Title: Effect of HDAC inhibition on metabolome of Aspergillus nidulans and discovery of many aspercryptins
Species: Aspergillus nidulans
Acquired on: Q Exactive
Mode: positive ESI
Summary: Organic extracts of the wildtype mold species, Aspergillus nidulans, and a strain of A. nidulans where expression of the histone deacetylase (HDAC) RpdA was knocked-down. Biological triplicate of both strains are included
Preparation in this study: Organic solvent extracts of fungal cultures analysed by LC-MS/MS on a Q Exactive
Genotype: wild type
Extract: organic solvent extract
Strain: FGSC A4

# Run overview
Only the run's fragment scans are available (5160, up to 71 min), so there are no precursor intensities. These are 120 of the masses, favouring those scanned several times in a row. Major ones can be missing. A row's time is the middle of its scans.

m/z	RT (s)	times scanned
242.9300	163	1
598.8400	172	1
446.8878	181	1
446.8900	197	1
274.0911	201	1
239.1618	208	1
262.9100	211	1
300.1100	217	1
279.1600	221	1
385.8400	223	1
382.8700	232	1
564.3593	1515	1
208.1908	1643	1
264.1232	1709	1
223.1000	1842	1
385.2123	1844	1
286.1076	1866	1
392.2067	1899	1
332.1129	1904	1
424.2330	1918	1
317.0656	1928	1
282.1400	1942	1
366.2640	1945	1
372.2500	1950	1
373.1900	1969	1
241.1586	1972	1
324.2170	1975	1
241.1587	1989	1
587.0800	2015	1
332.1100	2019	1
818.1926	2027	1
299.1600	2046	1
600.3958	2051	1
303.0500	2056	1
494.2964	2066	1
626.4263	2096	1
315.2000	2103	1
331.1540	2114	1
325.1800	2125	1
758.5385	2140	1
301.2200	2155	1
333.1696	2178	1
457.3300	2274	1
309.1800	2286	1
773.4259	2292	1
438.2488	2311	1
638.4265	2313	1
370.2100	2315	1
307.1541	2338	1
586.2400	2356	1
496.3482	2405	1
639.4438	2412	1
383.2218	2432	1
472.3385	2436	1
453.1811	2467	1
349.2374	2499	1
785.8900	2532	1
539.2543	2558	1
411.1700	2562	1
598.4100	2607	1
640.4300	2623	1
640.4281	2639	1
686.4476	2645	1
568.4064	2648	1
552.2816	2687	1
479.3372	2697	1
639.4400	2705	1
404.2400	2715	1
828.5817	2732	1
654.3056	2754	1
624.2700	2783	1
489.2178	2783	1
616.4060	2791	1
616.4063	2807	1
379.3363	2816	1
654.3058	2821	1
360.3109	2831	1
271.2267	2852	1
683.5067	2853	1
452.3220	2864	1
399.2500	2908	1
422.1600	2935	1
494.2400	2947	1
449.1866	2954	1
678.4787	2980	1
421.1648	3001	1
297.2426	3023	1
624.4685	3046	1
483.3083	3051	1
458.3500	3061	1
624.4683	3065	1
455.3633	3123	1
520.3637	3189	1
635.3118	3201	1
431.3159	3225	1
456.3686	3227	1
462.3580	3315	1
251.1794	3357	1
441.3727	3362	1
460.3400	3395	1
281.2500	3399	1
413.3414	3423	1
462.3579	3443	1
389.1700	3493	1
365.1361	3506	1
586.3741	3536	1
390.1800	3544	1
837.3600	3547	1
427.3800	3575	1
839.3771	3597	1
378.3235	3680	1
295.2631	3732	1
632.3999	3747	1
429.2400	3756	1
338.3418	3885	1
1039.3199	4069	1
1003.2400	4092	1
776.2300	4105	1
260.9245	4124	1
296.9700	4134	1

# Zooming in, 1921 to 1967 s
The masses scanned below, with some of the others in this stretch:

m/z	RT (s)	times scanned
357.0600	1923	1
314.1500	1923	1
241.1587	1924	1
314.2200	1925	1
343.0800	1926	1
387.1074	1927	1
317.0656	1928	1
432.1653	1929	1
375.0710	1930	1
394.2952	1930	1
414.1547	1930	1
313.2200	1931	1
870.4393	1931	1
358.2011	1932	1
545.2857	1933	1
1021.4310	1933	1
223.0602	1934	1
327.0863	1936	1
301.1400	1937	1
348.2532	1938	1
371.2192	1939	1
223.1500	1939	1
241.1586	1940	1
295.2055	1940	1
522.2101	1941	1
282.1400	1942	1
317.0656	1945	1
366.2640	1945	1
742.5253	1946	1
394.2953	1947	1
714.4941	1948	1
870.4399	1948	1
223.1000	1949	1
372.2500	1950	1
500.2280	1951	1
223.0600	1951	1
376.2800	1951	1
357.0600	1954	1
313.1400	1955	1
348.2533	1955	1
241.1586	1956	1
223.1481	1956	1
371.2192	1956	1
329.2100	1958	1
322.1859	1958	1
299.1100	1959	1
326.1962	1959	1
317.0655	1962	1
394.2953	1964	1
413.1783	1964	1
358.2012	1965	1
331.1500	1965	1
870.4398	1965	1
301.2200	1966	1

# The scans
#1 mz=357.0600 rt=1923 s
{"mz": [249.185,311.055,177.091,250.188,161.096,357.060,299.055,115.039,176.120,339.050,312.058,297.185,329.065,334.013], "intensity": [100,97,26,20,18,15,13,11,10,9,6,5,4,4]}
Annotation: Ion C18H13O8+, likely [M+H]+ of C18H12O8; structure open.

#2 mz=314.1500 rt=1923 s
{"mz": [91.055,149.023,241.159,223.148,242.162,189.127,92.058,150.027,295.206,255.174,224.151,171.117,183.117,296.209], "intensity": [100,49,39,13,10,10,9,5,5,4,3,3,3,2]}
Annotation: Tentative formulas, best first: C17H20N3O3+ 0.88. If right, neutral C17H19N3O3, [M+H]+. If C17H20N3O3+: fragment formulas: 189.127 C13H17O+, 149.023 C8H5O3+, 91.055 C7H7+. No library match.

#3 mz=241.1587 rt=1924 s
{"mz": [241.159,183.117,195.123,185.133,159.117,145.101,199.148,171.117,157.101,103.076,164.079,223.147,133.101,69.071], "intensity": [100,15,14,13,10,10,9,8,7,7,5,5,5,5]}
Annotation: Composition C17H21O+; not identified further.
Peak formulas, by exact mass:
69.071 = C5H9+
133.101 = C10H13+
145.101 = C11H13+ loss of C6H8O
157.101 = C12H13+ loss of C5H8O
159.117 = C12H15+ loss of C5H6O
171.117 = C13H15+ loss of C4H6O
183.117 = C14H15+ loss of C3H6O
185.133 = C14H17+ loss of C3H4O
199.148 = C15H19+ loss of C2H2O
241.159 = C17H21O+ precursor

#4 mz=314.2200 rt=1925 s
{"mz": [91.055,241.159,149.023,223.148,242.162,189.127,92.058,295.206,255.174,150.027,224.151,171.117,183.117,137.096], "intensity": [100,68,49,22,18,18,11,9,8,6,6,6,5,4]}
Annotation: Low-mass fragments fit 91.055 C7H7+. Often a marker: 91.055 (benzyl or tropylium); isomers are possible. No formula scored well. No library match.

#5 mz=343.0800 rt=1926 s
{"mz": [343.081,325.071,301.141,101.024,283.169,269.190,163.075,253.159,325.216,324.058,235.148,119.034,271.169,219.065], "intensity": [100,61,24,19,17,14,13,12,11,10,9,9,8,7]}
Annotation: Mass differences fit H2O to 325.071. Low-mass fragments fit 101.024 C4H5O3+. No formula scored well. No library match.

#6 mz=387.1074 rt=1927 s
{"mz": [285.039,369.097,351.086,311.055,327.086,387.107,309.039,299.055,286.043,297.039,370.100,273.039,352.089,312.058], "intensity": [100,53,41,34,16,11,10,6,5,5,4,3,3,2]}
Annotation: Ion C20H19O8+, likely [M+H]+ of C20H18O8; structure open.
Possible structures for C20H18O8 [M+H]+ (probability):
19% versicolorone, CC(=O)CCC(CO)c1c(O)cc2c(c1O)C(=O)c1c(O)cc(O)cc1C2=O
8% CC1(O)CCC(c2c(O)cc3c(c2O)C(=O)c2c(O)cc(O)cc2C3=O)CO1
7% CC(=O)CCCC(O)c1c(O)cc2c(c1O)C(=O)c1c(O)cc(O)cc1C2=O
66% something else
Peak formulas, by exact mass:
285.039 = C15H9O6+
297.039 = C16H9O6+ loss of C4H10O2
299.055 = C16H11O6+ loss of C4H8O2
309.039 = C17H9O6+
311.055 = C17H11O6+ loss of C3H8O2
327.086 = C18H15O6+ loss of C2H4O2
351.086 = C20H15O6+ loss of 2 H2O
369.097 = C20H17O7+ loss of H2O
387.107 = C20H19O8+ precursor

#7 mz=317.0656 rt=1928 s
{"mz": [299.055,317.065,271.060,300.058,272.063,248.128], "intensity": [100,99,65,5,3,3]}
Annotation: Composition C16H13O7+; not identified further.
Peak formulas, by exact mass:
271.060 = C15H11O5+ loss of CH2O2
299.055 = C16H11O6+ loss of H2O
317.065 = C16H13O7+ precursor

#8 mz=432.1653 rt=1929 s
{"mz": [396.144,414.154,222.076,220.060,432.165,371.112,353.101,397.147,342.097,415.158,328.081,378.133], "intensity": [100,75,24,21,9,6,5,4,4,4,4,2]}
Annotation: Ion C22H26NO8+, likely [M+H]+ of C22H25NO8; structure open.
Peak formulas, by exact mass:
220.060 = C11H10NO4+
222.076 = C11H12NO4+
342.097 = C18H16NO6+ loss of C4H10O2
371.112 = C20H19O7+ loss of C2H7NO
396.144 = C22H22NO6+ loss of 2 H2O
414.154 = C22H24NO7+ loss of H2O
432.165 = C22H26NO8+ precursor

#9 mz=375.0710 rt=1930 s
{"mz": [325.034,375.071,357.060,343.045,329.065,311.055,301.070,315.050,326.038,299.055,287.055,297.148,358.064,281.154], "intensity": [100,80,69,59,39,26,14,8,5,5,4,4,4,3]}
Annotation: Ion C18H15O9+, likely [M+H]+ of C18H14O9; structure open.
Peak formulas, by exact mass:
299.055 = C16H11O6+ loss of C2H4O3
301.070 = C16H13O6+ loss of C2H2O3
311.055 = C17H11O6+ loss of CH2O2 + H2O
315.050 = C16H11O7+ loss of C2H4O2
325.034 = C17H9O7+
329.065 = C17H13O7+ loss of CH2O2
343.045 = C17H11O8+ loss of CH4O
357.060 = C18H13O8+ loss of H2O
375.071 = C18H15O9+ precursor

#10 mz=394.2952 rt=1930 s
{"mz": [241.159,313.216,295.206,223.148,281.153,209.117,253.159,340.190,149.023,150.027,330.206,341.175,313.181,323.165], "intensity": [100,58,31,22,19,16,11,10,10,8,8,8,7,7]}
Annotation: Ion C23H40NO4+, likely [M+NH4]+ of C23H36O4; structure open. Much of the strong signal is not assigned to this ion.

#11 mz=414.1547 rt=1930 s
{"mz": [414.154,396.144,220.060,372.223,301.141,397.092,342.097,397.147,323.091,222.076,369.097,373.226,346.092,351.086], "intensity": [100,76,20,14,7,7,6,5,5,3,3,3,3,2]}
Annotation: Ion C22H24NO7+, likely [M+H]+ of C22H23NO7; structure open.
Peak formulas, by exact mass:
220.060 = C11H10NO4+
342.097 = C18H16NO6+ loss of C4H8O
396.144 = C22H22NO6+ loss of H2O
414.154 = C22H24NO7+ precursor

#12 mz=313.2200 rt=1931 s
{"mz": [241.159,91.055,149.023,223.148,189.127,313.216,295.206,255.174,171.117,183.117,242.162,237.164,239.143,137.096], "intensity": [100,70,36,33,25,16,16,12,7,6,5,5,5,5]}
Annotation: Low-mass fragments fit 91.055 C7H7+. Often a marker: 91.055 (benzyl or tropylium); isomers are possible. No formula scored well. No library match.

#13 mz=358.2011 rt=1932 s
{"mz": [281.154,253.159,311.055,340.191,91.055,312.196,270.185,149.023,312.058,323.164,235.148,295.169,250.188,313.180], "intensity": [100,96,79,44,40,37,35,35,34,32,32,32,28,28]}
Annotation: Composition C21H28NO4+; not identified further.
Peak formulas, by exact mass:
91.055 = C7H7+
149.023 = C8H5O3+
235.148 = C18H19+
253.159 = C18H21O+
270.185 = C18H24NO+ loss of C3H4O3
281.154 = C19H21O2+ loss of C2H7NO2
295.169 = C20H23O2+ loss of CH5NO2
312.196 = C20H26NO2+ loss of CH2O2
313.180 = C20H25O3+ loss of CH3NO
323.164 = C21H23O3+ loss of H2O + NH3
340.191 = C21H26NO3+ loss of H2O

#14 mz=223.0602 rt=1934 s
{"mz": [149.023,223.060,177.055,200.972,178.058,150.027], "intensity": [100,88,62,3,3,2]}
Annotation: Ion C11H11O5+, likely [M+H]+ of C11H10O5; structure open.
Possible structures for C11H10O5 [M+H]+ (probability):
5% ethyl 2-(1,3-benzodioxol-5-yl)-2-oxoacetate, CCOC(=O)C(=O)c1ccc2c(c1)OCO2
4% 2-(2-oxopropoxycarbonyl)benzoic acid, CC(=O)COC(=O)c1ccccc1C(=O)O
3% 2-(oxiran-2-ylmethoxycarbonyl)benzoic acid, O=C(O)c1ccccc1C(=O)OCC1CO1
88% something else
Peak formulas, by exact mass:
149.023 = C8H5O3+ loss of C3H6O2
177.055 = C10H9O3+ loss of CH2O2
223.060 = C11H11O5+ precursor

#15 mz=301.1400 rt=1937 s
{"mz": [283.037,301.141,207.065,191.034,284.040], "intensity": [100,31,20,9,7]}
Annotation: Best ion formula, uncertain: C16H22NaO4+. Much of the strong signal is not assigned to this ion.

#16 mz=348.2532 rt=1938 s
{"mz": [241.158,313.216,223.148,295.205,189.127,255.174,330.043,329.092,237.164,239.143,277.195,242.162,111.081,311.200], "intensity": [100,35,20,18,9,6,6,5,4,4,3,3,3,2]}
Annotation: Ion C21H34NO3+, likely [M+NH4]+ of C21H30O3; structure open. Much of the strong signal is not assigned to this ion.

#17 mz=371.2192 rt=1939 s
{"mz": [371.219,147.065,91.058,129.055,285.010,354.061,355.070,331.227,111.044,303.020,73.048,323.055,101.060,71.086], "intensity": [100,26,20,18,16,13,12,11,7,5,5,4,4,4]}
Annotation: Ion C21H32NaO4+, likely [M+Na]+ of C21H32O4; structure open.

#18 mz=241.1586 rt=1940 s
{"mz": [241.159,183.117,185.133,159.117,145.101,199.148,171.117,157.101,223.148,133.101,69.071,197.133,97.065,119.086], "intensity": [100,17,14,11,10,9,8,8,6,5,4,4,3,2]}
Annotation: Composition C17H21O+; not identified further.
Peak formulas, by exact mass:
69.071 = C5H9+
97.065 = C6H9O+
119.086 = C9H11+
133.101 = C10H13+
145.101 = C11H13+ loss of C6H8O
157.101 = C12H13+ loss of C5H8O
159.117 = C12H15+ loss of C5H6O
171.117 = C13H15+ loss of C4H6O
183.117 = C14H15+ loss of C3H6O
185.133 = C14H17+ loss of C3H4O
197.133 = C15H17+ loss of C2H4O
199.148 = C15H19+ loss of C2H2O
223.148 = C17H19+ loss of H2O
241.159 = C17H21O+ precursor

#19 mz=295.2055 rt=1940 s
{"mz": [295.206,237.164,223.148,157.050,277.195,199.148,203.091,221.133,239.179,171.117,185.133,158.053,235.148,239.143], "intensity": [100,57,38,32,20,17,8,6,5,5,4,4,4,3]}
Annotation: Best ion formula, uncertain: C21H27O+.
Peak formulas, by exact mass:
171.117 = C13H15+
185.133 = C14H17+
199.148 = C15H19+ loss of C6H8O
221.133 = C17H17+ loss of C4H10O
223.148 = C17H19+ loss of C4H8O
235.148 = C18H19+ loss of C3H8O
237.164 = C18H21+ loss of C3H6O
239.143 = C17H19O+ loss of C4H8
239.179 = C18H23+ loss of C3H4O
277.195 = C21H25+ loss of H2O
295.206 = C21H27O+ precursor

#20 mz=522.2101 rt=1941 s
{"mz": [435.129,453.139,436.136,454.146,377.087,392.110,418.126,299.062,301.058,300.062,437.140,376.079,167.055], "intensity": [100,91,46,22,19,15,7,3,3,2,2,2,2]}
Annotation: Best ion formula, uncertain: C27H33NNaO8+.
Peak formulas, by exact mass:
377.087 = C19H16NNaO6+•
392.110 = C20H19NNaO6+
418.126 = C22H21NNaO6+
435.129 = C22H22NNaO7+•
436.136 = C22H23NNaO7+ loss of C5H10O
453.139 = C22H24NNaO8+•

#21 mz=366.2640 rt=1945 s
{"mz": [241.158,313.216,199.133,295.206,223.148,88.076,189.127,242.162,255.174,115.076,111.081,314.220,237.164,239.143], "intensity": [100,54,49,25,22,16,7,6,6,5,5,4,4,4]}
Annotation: Ion C21H36NO4+, likely [M+NH4]+ of C21H32O4; structure open.
Peak formulas, by exact mass:
111.081 = C7H11O+
115.076 = C6H11O2+
189.127 = C13H17O+
199.133 = C11H19O3+
237.164 = C18H21+
255.174 = C18H23O+
295.206 = C21H27O+
313.216 = C21H29O2+ loss of 2 H2O + NH3

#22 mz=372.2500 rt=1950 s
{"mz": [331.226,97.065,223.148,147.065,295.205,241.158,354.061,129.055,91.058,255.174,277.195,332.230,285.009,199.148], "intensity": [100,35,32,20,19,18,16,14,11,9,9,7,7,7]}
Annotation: Best ion formula, uncertain: C18H34N3O5+. The call may need more than this one scan.

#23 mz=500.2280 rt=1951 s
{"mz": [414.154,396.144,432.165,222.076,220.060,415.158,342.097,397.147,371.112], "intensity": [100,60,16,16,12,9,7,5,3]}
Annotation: Ion C27H34NO8+, likely [M+H]+ of C27H33NO8; structure open.
Peak formulas, by exact mass:
220.060 = C11H10NO4+
222.076 = C11H12NO4+
342.097 = C18H16NO6+
396.144 = C22H22NO6+
414.154 = C22H24NO7+ loss of C5H10O
432.165 = C22H26NO8+ loss of C5H8

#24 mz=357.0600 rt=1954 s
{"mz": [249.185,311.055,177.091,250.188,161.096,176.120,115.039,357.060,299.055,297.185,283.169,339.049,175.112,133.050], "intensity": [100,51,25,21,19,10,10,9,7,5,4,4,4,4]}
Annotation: Ion C18H13O8+, likely [M+H]+ of C18H12O8; structure open. Much of the strong signal is not assigned to this ion.

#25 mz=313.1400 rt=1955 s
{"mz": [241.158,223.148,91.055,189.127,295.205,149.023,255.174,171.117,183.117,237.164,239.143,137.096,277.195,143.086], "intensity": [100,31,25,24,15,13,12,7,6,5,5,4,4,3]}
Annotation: Low-mass fragments fit 171.117 C13H15+, 91.055 C7H7+. Often a marker: 91.055 (benzyl or tropylium); isomers are possible. No formula scored well. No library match.

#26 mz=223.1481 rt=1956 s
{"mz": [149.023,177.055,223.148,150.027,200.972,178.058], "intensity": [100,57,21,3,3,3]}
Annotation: Composition C17H19+; not identified further. This ion alone may not settle the call. Much of the strong signal is not assigned to this ion.

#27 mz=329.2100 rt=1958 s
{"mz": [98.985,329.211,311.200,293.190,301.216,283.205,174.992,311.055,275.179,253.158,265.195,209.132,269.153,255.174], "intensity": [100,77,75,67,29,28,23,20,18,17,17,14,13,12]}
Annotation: Composition C21H29O3+; not identified further.
Peak formulas, by exact mass:
209.132 = C16H17+
253.158 = C18H21O+ loss of C3H8O2
255.174 = C18H23O+ loss of C3H6O2
265.195 = C20H25+ loss of CH2O2 + H2O
269.153 = C18H21O2+ loss of C3H8O
275.179 = C21H23+ loss of 3 H2O
283.205 = C20H27O+ loss of CH2O2
293.190 = C21H25O+ loss of 2 H2O
301.216 = C20H29O2+ loss of CO
311.200 = C21H27O2+ loss of H2O
329.211 = C21H29O3+ precursor

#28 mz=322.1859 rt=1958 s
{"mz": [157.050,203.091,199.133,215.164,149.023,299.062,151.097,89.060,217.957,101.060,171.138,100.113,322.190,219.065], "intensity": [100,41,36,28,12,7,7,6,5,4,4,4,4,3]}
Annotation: Ion C14H28NO7+, likely [M+NH4]+ of C14H24O7; structure open.
Peak formulas, by exact mass:
89.060 = C4H9O2+
101.060 = C5H9O2+
149.023 = C8H5O3+
151.097 = C6H15O4+
157.050 = C7H9O4+
171.138 = C10H19O2+
199.133 = C11H19O3+
203.091 = C9H15O5+
215.164 = C12H23O3+
322.190 = C14H28NO7+ precursor

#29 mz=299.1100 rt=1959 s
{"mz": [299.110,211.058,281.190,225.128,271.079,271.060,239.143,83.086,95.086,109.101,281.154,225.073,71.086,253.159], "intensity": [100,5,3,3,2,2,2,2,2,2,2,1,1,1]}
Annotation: Tentatively Triethyl citrate, CCOC(=O)CC(O)(CC(=O)OCC)C(=O)OCC or a related isomer (C12H20O7, [M+Na]+). This ion alone may not settle the call.
Peak formulas, by exact mass:
71.086 = C5H11+
83.086 = C6H11+
95.086 = C7H11+
109.101 = C8H13+
211.058 = C8H12NaO5+ loss of C4H8O2
225.073 = C9H14NaO5+ loss of C3H6O2
271.079 = C10H16NaO7+ loss of C2H4
299.110 = C12H20NaO7+ precursor

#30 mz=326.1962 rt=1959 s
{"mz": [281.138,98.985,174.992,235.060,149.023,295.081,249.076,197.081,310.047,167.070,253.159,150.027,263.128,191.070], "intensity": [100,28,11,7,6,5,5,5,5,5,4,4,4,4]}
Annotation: Mass differences fit C2H7N to 281.138. Tentative formulas, best first: C17H28NO5+ 0.28. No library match.

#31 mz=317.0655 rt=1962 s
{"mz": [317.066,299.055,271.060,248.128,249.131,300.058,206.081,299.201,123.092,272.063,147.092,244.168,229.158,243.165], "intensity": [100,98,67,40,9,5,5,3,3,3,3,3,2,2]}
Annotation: Mass differences fit H2O to 299.055, CH2O2 to 271.060. No formula scored well. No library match.

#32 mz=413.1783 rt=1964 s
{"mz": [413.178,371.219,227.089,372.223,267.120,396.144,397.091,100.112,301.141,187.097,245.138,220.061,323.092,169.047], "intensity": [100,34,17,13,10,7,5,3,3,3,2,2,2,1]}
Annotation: Best ion formula, uncertain: C18H30NaO9+. This ion alone may not settle the call.

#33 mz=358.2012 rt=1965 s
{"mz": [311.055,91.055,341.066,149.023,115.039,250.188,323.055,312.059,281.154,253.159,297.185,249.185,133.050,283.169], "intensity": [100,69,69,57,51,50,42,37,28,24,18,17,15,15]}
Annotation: Best ion formula, uncertain: C21H28NO4+.
Peak formulas, by exact mass:
91.055 = C7H7+
115.039 = C5H7O3+
133.050 = C5H9O4+
149.023 = C8H5O3+
249.185 = C16H25O2+
253.159 = C18H21O+
281.154 = C19H21O2+ loss of C2H7NO2
283.169 = C19H23O2+ loss of C2H5NO2
297.185 = C20H25O2+ loss of CH3NO2

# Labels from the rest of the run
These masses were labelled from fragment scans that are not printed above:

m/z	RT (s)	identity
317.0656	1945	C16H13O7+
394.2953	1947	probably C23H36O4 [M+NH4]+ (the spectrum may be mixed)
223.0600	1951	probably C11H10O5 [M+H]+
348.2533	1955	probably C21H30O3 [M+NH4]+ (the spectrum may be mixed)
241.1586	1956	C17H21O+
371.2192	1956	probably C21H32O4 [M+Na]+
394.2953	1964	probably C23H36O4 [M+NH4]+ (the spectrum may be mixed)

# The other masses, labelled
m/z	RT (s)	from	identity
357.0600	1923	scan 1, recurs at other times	probably C18H12O8 [M+H]+ (perhaps background, or a peak's tail)
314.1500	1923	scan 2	unknown
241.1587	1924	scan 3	C17H21O+
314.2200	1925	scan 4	unknown
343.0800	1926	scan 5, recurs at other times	unknown (perhaps background, or a peak's tail)
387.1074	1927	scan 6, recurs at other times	probably C20H18O8 [M+H]+ (perhaps background, or a peak's tail)
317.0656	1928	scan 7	C16H13O7+
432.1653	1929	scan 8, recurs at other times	probably C22H25NO8 [M+H]+ (perhaps background, or a peak's tail)
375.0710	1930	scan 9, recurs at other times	probably C18H14O9 [M+H]+ (perhaps background, or a peak's tail)
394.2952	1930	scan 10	probably C23H36O4 [M+NH4]+ (the spectrum may be mixed)
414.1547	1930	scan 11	probably C22H23NO7 [M+H]+
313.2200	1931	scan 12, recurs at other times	unknown (perhaps background, or a peak's tail)
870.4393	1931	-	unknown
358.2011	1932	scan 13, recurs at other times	C21H28NO4+ (perhaps background, or a peak's tail)
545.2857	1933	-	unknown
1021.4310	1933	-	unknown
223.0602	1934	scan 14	probably C11H10O5 [M+H]+
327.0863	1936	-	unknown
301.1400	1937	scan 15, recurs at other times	tentatively C16H22NaO4+ (the spectrum may be mixed) (perhaps background, or a peak's tail)
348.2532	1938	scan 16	probably C21H30O3 [M+NH4]+ (the spectrum may be mixed)
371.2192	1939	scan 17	probably C21H32O4 [M+Na]+
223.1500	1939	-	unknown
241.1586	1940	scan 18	C17H21O+
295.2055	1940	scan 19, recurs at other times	tentatively C21H27O+ (perhaps background, or a peak's tail)
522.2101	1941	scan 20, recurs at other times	tentatively C27H33NNaO8+ (perhaps background, or a peak's tail)
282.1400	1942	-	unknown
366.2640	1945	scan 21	probably C21H32O4 [M+NH4]+
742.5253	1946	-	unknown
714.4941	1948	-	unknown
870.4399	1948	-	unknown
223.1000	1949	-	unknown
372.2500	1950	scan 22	tentatively C18H34N3O5+
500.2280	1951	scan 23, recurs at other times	probably C27H33NO8 [M+H]+ (perhaps background, or a peak's tail)
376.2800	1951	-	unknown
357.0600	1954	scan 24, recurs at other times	probably C18H12O8 [M+H]+ (the spectrum may be mixed) (perhaps background, or a peak's tail)
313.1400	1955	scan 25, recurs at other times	unknown (perhaps background, or a peak's tail)
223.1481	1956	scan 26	probably C17H19+ (the spectrum may be mixed)
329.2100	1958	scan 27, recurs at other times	C21H29O3+ (perhaps background, or a peak's tail)
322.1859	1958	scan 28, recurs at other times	probably C14H24O7 [M+NH4]+ (perhaps background, or a peak's tail)
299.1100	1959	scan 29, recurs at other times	tentatively Triethyl citrate or an isomer, C12H20O7 [M+Na]+, usually a lab contaminant (perhaps background, or a peak's tail)
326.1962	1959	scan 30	unknown
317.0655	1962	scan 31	unknown
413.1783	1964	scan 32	tentatively C18H30NaO9+
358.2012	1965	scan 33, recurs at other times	tentatively C21H28NO4+ (perhaps background, or a peak's tail)
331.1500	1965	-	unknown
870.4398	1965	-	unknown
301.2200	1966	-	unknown